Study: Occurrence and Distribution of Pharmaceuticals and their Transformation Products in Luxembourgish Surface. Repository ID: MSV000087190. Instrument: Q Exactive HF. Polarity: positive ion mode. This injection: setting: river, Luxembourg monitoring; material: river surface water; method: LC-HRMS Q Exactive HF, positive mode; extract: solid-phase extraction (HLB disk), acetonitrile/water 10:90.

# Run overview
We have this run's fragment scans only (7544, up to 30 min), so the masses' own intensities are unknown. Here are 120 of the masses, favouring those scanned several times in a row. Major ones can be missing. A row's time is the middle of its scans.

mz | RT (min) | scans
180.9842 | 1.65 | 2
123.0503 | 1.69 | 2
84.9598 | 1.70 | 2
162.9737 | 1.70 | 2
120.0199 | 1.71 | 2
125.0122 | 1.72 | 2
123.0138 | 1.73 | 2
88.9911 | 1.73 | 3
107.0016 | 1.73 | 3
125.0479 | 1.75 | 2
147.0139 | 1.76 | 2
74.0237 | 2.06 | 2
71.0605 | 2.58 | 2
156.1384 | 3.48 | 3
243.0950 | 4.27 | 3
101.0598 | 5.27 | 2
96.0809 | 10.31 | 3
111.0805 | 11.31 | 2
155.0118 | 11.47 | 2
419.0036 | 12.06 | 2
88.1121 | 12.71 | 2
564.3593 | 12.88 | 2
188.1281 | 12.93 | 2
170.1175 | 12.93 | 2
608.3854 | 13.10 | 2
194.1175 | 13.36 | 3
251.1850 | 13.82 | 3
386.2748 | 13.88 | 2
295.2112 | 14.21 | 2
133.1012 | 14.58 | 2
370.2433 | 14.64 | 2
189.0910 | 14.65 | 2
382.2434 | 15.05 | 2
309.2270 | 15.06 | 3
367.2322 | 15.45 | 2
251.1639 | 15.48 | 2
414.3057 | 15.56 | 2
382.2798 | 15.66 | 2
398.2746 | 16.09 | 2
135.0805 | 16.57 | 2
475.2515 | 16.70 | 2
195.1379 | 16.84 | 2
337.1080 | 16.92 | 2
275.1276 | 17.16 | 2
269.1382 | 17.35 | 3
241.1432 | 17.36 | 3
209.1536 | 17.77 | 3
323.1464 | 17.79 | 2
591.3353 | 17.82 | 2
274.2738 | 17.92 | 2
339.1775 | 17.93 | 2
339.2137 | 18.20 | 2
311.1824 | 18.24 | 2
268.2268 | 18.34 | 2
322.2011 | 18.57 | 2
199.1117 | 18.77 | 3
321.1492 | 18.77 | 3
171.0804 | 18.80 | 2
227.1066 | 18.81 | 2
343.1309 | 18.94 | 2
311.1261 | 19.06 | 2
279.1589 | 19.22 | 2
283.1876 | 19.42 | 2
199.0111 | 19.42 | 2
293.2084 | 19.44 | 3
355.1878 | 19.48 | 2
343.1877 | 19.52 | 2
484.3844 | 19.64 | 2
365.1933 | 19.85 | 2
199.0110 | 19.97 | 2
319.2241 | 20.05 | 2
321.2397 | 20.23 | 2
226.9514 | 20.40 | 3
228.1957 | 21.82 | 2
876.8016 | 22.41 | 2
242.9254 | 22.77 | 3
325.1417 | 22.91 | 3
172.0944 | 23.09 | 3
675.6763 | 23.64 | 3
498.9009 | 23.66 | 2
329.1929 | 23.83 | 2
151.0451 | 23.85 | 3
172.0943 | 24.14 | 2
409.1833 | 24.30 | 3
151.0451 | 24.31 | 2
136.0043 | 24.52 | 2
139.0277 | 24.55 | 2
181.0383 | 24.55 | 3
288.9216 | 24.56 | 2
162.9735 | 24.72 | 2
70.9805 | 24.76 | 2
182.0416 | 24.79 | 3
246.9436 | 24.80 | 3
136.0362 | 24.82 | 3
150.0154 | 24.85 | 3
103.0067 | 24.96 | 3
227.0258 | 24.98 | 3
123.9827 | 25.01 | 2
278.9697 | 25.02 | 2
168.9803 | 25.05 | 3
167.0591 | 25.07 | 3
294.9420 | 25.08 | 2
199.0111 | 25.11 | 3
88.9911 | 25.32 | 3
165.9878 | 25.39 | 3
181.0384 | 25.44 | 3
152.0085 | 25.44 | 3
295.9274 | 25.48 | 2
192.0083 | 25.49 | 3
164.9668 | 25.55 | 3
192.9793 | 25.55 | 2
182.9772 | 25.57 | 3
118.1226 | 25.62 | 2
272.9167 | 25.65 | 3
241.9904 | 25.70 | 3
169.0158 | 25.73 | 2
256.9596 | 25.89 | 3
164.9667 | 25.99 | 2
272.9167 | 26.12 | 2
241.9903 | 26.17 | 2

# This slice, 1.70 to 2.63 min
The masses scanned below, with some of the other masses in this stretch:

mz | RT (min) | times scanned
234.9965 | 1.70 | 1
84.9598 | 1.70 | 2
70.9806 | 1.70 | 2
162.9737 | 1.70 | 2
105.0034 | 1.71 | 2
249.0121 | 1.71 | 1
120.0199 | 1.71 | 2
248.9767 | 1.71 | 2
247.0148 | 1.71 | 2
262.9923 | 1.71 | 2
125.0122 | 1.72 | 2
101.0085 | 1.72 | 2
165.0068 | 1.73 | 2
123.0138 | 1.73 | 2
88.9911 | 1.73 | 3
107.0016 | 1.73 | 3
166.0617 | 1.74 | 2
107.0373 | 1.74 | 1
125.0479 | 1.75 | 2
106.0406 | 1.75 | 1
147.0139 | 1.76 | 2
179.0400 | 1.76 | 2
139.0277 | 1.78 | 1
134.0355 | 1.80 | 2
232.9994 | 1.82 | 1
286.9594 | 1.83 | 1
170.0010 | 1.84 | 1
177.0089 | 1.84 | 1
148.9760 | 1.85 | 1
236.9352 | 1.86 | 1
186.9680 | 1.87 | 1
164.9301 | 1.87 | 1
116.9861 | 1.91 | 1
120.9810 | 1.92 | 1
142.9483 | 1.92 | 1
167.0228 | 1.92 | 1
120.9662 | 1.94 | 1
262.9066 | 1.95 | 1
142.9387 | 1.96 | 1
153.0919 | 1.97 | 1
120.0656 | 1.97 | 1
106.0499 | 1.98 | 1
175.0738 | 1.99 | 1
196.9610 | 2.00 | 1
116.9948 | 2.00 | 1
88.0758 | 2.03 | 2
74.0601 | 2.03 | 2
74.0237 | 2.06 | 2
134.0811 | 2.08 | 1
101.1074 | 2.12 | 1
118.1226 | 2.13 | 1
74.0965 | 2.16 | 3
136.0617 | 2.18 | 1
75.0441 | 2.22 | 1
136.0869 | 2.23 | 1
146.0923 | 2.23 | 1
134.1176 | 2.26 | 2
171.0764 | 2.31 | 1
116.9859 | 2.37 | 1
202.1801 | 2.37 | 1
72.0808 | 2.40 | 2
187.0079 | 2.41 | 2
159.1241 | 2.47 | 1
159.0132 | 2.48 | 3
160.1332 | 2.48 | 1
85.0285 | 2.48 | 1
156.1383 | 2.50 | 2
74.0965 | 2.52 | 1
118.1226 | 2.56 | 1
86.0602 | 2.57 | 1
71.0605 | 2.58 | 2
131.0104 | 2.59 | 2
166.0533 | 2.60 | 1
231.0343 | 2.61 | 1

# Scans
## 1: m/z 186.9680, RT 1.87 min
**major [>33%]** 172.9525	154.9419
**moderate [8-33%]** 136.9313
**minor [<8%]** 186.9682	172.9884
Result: Likely inorganic or metal-containing ion.

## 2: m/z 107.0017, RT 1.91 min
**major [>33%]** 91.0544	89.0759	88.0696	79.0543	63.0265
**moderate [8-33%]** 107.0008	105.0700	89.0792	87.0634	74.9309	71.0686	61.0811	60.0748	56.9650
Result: Likely inorganic or metal-containing ion. A better scan would help confirm this.

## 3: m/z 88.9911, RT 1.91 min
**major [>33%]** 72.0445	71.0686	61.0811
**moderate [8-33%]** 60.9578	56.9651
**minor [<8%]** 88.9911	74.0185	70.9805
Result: Likely inorganic or metal-containing ion. A better scan would help confirm this.

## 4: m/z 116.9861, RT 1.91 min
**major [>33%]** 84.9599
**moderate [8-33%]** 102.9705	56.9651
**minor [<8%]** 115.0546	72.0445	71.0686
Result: Probably not a sample metabolite as such: calcium adduct ion, CaC2H5O3+.

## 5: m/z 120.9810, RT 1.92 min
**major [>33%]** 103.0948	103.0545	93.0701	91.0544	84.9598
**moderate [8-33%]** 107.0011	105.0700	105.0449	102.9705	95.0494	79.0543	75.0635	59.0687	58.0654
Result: Likely inorganic or metal-containing ion. A better scan would help confirm this.

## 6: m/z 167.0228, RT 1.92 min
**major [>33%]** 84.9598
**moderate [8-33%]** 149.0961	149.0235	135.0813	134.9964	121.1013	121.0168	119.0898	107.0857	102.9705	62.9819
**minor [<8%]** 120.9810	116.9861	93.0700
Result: Probably not a sample metabolite as such: calcium adduct ion, CaC3H11O5+. A better scan would help confirm this.

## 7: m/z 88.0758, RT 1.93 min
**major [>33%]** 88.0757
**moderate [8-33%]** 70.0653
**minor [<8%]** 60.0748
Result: The ion is C4H10NO+. A better scan would help confirm this.
Peak assignments: 70.0653 = C4H8N+ (loss of H2O) | 88.0757 = C4H10NO+ precursor

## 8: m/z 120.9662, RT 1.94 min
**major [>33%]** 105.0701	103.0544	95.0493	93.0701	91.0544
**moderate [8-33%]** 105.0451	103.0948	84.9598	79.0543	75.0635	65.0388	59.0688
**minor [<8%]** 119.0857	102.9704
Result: Unassigned.

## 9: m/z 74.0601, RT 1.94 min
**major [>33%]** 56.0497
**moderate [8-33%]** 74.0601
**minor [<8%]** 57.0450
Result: Ion C3H8NO+, likely [M+H]+ of C3H7NO; structure open.
Ranked candidates for C3H7NO [M+H]+: Aminoacetone, CC(=O)CN 0.24 | Acetone oxime, CC(C)=NO 0.06 | N-Methylacetamide, CNC(C)=O 0.03 | 3-Aminopropanal, NCCC=O 0.03 | other 0.64
Peak assignments: 56.0497 = C3H6N+ (loss of H2O) | 74.0601 = C3H8NO+ precursor

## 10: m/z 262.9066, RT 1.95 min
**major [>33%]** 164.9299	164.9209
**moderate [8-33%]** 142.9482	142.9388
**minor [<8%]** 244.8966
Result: Likely inorganic or metal-containing ion.

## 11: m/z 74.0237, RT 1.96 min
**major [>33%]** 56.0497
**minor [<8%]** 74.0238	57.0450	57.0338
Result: The ion is C2H4NO2+. May be an in-source fragment. Much of the strong signal is not assigned to this ion.

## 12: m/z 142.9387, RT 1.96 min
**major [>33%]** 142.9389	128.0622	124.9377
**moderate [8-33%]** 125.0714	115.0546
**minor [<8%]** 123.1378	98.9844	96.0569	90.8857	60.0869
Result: Not annotated.

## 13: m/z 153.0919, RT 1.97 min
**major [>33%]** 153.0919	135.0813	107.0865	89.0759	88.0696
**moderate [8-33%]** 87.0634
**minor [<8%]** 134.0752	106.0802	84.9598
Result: Neutral losses: H2O to 135.0813, CH2O2 to 107.0865, CH2O2 + H2O to 89.0759.

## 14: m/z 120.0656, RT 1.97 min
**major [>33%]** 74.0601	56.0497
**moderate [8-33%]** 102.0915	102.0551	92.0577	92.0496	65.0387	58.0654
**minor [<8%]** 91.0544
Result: Level 3: C4H9NO3 | [M+H]+ | threonine or isomer | CC(O)C(N)C(=O)O Ambiguous: Homoserine (NC(CCO)C(=O)O) fits too.
Peak assignments: 56.0497 = C3H6N+ (loss of CH2O2 + H2O) | 58.0654 = C3H8N+ (loss of CH2O3) | 74.0601 = C3H8NO+ (loss of CH2O2) | 102.0551 = C4H8NO2+ (loss of H2O)

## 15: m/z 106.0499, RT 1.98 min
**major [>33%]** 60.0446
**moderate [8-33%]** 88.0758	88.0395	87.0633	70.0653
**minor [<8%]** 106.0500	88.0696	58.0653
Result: Ion C3H8NO3+, likely [M+H]+ of C3H7NO3; structure open.
Ranked candidates for C3H7NO3 [M+H]+: SERINE, NC(CO)C(=O)O 0.47 | [(1S)-1-carboxyethyl]-oxidoazanium, CC([NH2+][O-])C(=O)O 0.04 | Isoserine, NCC(O)C(=O)O 0.03 | other 0.46
Peak assignments: 60.0446 = C2H6NO+ (loss of CH2O2) | 88.0395 = C3H6NO2+ (loss of H2O) | 106.0500 = C3H8NO3+ precursor

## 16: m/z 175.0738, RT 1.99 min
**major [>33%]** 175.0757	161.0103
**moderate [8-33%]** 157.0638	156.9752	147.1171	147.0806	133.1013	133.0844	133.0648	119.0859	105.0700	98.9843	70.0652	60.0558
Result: Neutral losses: H2O to 157.0638. Low-mass fragments fit 119.0859 C9H11+, 105.0700 C8H9+, 70.0652 C4H8N+.

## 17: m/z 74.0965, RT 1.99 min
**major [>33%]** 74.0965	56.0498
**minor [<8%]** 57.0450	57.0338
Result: Tentative composition C4H12N+.

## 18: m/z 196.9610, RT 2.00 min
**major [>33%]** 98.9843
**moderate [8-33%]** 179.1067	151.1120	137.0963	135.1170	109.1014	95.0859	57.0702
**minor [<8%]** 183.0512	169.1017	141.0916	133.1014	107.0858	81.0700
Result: Possibly a dimer of the ion at 98.9843. Neutral losses: H3PO4 to 98.9843.

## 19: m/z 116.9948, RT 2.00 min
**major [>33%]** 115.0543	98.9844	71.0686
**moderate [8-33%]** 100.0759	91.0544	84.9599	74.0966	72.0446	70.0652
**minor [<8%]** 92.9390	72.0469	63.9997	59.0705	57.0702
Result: Neutral losses: H2O to 98.9844.

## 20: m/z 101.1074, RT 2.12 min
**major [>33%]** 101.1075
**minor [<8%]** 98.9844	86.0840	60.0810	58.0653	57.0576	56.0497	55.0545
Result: The ion is C5H13N2+.
Peak assignments: 55.0545 = C4H7+ (loss of CH6N2) | 56.0497 = C3H6N+ (loss of C2H7N) | 58.0653 = C3H8N+ (loss of C2H5N) | 60.0810 = C3H10N+ (loss of C2H3N) | 101.1075 = C5H13N2+ precursor

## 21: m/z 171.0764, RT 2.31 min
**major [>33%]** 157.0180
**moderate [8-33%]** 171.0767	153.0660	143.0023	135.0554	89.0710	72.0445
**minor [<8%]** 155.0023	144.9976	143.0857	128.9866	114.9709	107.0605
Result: Ion C7H11N2O3+, likely [M+H]+ of C7H10N2O3; structure open.

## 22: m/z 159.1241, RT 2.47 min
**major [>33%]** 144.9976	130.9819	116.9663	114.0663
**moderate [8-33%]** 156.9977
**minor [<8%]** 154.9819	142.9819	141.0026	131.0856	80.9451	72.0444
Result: Neutral losses: C2H7N to 114.0663. Low-mass fragments fit 114.0663 C4H8N3O+, 72.0444 C3H6NO+.

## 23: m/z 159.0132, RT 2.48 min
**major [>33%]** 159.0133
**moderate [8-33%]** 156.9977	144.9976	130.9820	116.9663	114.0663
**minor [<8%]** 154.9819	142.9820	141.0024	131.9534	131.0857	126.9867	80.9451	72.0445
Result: Neutral losses: C2H4 to 130.9820, C3H6 to 116.9663.

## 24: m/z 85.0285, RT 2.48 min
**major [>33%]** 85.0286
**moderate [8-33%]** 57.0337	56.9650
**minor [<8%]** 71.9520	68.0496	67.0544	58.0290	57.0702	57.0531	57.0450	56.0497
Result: Tentative composition C4H5O2+. A better scan would help confirm this.

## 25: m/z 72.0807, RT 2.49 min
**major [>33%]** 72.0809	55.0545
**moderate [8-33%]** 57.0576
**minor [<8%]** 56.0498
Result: The ion is C4H10N+.
Peak assignments: 55.0545 = C4H7+ (loss of NH3) | 72.0809 = C4H10N+ precursor

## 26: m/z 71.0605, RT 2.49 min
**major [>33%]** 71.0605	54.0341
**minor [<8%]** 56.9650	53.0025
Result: Tentatively Aminopropionitrile, N#CCCN or a related isomer (C3H6N2, [M+H]+). Class: Organonitrogen compounds.
Ranked candidates for C3H6N2 [M+H]+: Aminopropionitrile, N#CCCN 0.47 | other 0.53
Peak assignments: 54.0341 = C3H4N+ (loss of NH3) | 71.0605 = C3H7N2+ precursor

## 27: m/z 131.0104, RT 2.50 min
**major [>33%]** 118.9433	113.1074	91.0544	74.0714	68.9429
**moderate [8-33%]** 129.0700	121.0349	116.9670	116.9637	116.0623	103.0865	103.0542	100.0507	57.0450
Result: Not annotated.

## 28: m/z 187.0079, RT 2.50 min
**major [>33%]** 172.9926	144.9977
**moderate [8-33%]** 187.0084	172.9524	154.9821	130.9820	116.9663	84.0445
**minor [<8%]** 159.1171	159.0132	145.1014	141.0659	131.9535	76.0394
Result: Neutral losses: CH4O to 154.9821, C2H2O to 144.9977.

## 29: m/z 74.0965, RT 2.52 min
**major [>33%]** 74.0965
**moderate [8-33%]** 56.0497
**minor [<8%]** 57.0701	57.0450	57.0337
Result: Tentative composition C4H12N+.

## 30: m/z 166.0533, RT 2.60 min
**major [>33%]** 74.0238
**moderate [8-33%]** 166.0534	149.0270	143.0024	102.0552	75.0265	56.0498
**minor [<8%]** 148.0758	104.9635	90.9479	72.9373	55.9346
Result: Putatively Methionine sulfoxide (C5H11NO3S, [M+H]+): C[S+]([O-])CCC(N)C(=O)O.
Peak assignments: 56.0498 = C3H6N+ | 74.0238 = C2H4NO2+ (loss of C3H8OS) | 102.0552 = C4H8NO2+ (piece *CCC(N)C(=O)O) | 149.0270 = C5H9O3S+ (loss of NH3) | 166.0534 = C5H12NO3S+ precursor

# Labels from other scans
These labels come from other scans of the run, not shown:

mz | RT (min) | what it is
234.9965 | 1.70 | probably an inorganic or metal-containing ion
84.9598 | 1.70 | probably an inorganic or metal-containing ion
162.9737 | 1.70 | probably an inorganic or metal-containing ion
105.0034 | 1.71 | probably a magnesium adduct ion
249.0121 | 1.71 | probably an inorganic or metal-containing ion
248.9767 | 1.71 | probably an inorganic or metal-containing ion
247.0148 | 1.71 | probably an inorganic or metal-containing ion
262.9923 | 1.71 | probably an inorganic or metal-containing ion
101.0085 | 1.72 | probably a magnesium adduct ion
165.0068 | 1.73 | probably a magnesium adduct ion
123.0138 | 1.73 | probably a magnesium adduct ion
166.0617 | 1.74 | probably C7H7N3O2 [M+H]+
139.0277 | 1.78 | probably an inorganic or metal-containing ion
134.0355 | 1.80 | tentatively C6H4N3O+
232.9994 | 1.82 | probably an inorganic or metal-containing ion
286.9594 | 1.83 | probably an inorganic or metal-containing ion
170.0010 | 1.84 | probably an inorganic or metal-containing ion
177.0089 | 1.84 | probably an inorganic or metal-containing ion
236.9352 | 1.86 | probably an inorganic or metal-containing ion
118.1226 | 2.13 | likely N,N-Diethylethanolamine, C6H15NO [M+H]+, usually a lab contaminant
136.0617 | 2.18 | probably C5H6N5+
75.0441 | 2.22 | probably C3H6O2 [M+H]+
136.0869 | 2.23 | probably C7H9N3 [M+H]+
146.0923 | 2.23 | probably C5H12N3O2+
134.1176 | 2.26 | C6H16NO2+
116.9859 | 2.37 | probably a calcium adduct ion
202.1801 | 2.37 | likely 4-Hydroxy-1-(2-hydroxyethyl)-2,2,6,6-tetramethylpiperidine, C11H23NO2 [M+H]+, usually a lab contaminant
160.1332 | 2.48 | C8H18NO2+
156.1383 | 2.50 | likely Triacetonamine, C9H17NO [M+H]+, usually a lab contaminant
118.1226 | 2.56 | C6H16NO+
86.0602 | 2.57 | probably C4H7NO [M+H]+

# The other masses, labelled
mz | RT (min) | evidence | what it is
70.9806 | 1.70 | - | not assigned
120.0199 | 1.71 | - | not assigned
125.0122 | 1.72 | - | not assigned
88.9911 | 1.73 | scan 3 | probably an inorganic or metal-containing ion
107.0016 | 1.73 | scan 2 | probably an inorganic or metal-containing ion
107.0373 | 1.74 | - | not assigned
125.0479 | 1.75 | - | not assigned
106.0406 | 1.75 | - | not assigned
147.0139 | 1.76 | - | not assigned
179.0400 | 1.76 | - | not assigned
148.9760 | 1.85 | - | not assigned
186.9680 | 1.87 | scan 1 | probably an inorganic or metal-containing ion
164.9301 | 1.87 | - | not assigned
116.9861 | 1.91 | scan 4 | probably a calcium adduct ion
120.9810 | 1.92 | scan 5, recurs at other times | probably an inorganic or metal-containing ion (perhaps background, or a peak's tail)
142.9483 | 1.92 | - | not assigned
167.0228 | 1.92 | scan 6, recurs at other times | probably a calcium adduct ion (perhaps background, or a peak's tail)
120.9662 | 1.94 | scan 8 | not assigned
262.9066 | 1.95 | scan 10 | probably an inorganic or metal-containing ion
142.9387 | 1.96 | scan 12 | not assigned
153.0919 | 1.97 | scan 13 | not assigned
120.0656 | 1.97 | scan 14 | tentatively threonine or an isomer, C4H9NO3 [M+H]+
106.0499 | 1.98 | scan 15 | probably C3H7NO3 [M+H]+
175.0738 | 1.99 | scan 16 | not assigned
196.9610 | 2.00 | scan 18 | not assigned
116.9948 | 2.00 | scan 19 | not assigned
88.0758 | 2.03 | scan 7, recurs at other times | probably C4H10NO+ (perhaps background, or a peak's tail)
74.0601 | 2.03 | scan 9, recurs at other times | probably C3H7NO [M+H]+ (perhaps background, or a peak's tail)
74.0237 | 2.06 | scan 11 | probably C2H4NO2+ (the spectrum may be mixed)
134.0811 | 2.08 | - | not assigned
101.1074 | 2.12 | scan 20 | C5H13N2+
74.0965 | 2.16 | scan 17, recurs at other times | tentatively C4H12N+ (perhaps background, or a peak's tail)
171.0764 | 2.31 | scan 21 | probably C7H10N2O3 [M+H]+
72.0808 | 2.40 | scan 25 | C4H10N+
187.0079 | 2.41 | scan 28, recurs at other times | not assigned (perhaps background, or a peak's tail)
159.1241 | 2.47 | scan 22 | not assigned
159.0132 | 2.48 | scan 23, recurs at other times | not assigned (perhaps background, or a peak's tail)
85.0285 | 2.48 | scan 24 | tentatively C4H5O2+
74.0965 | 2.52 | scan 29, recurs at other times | tentatively C4H12N+ (perhaps background, or a peak's tail)
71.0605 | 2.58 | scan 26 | tentatively Aminopropionitrile or an isomer, C3H6N2 [M+H]+
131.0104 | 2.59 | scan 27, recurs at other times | not assigned (perhaps background, or a peak's tail)
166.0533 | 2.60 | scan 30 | putatively Methionine sulfoxide, C5H11NO3S [M+H]+
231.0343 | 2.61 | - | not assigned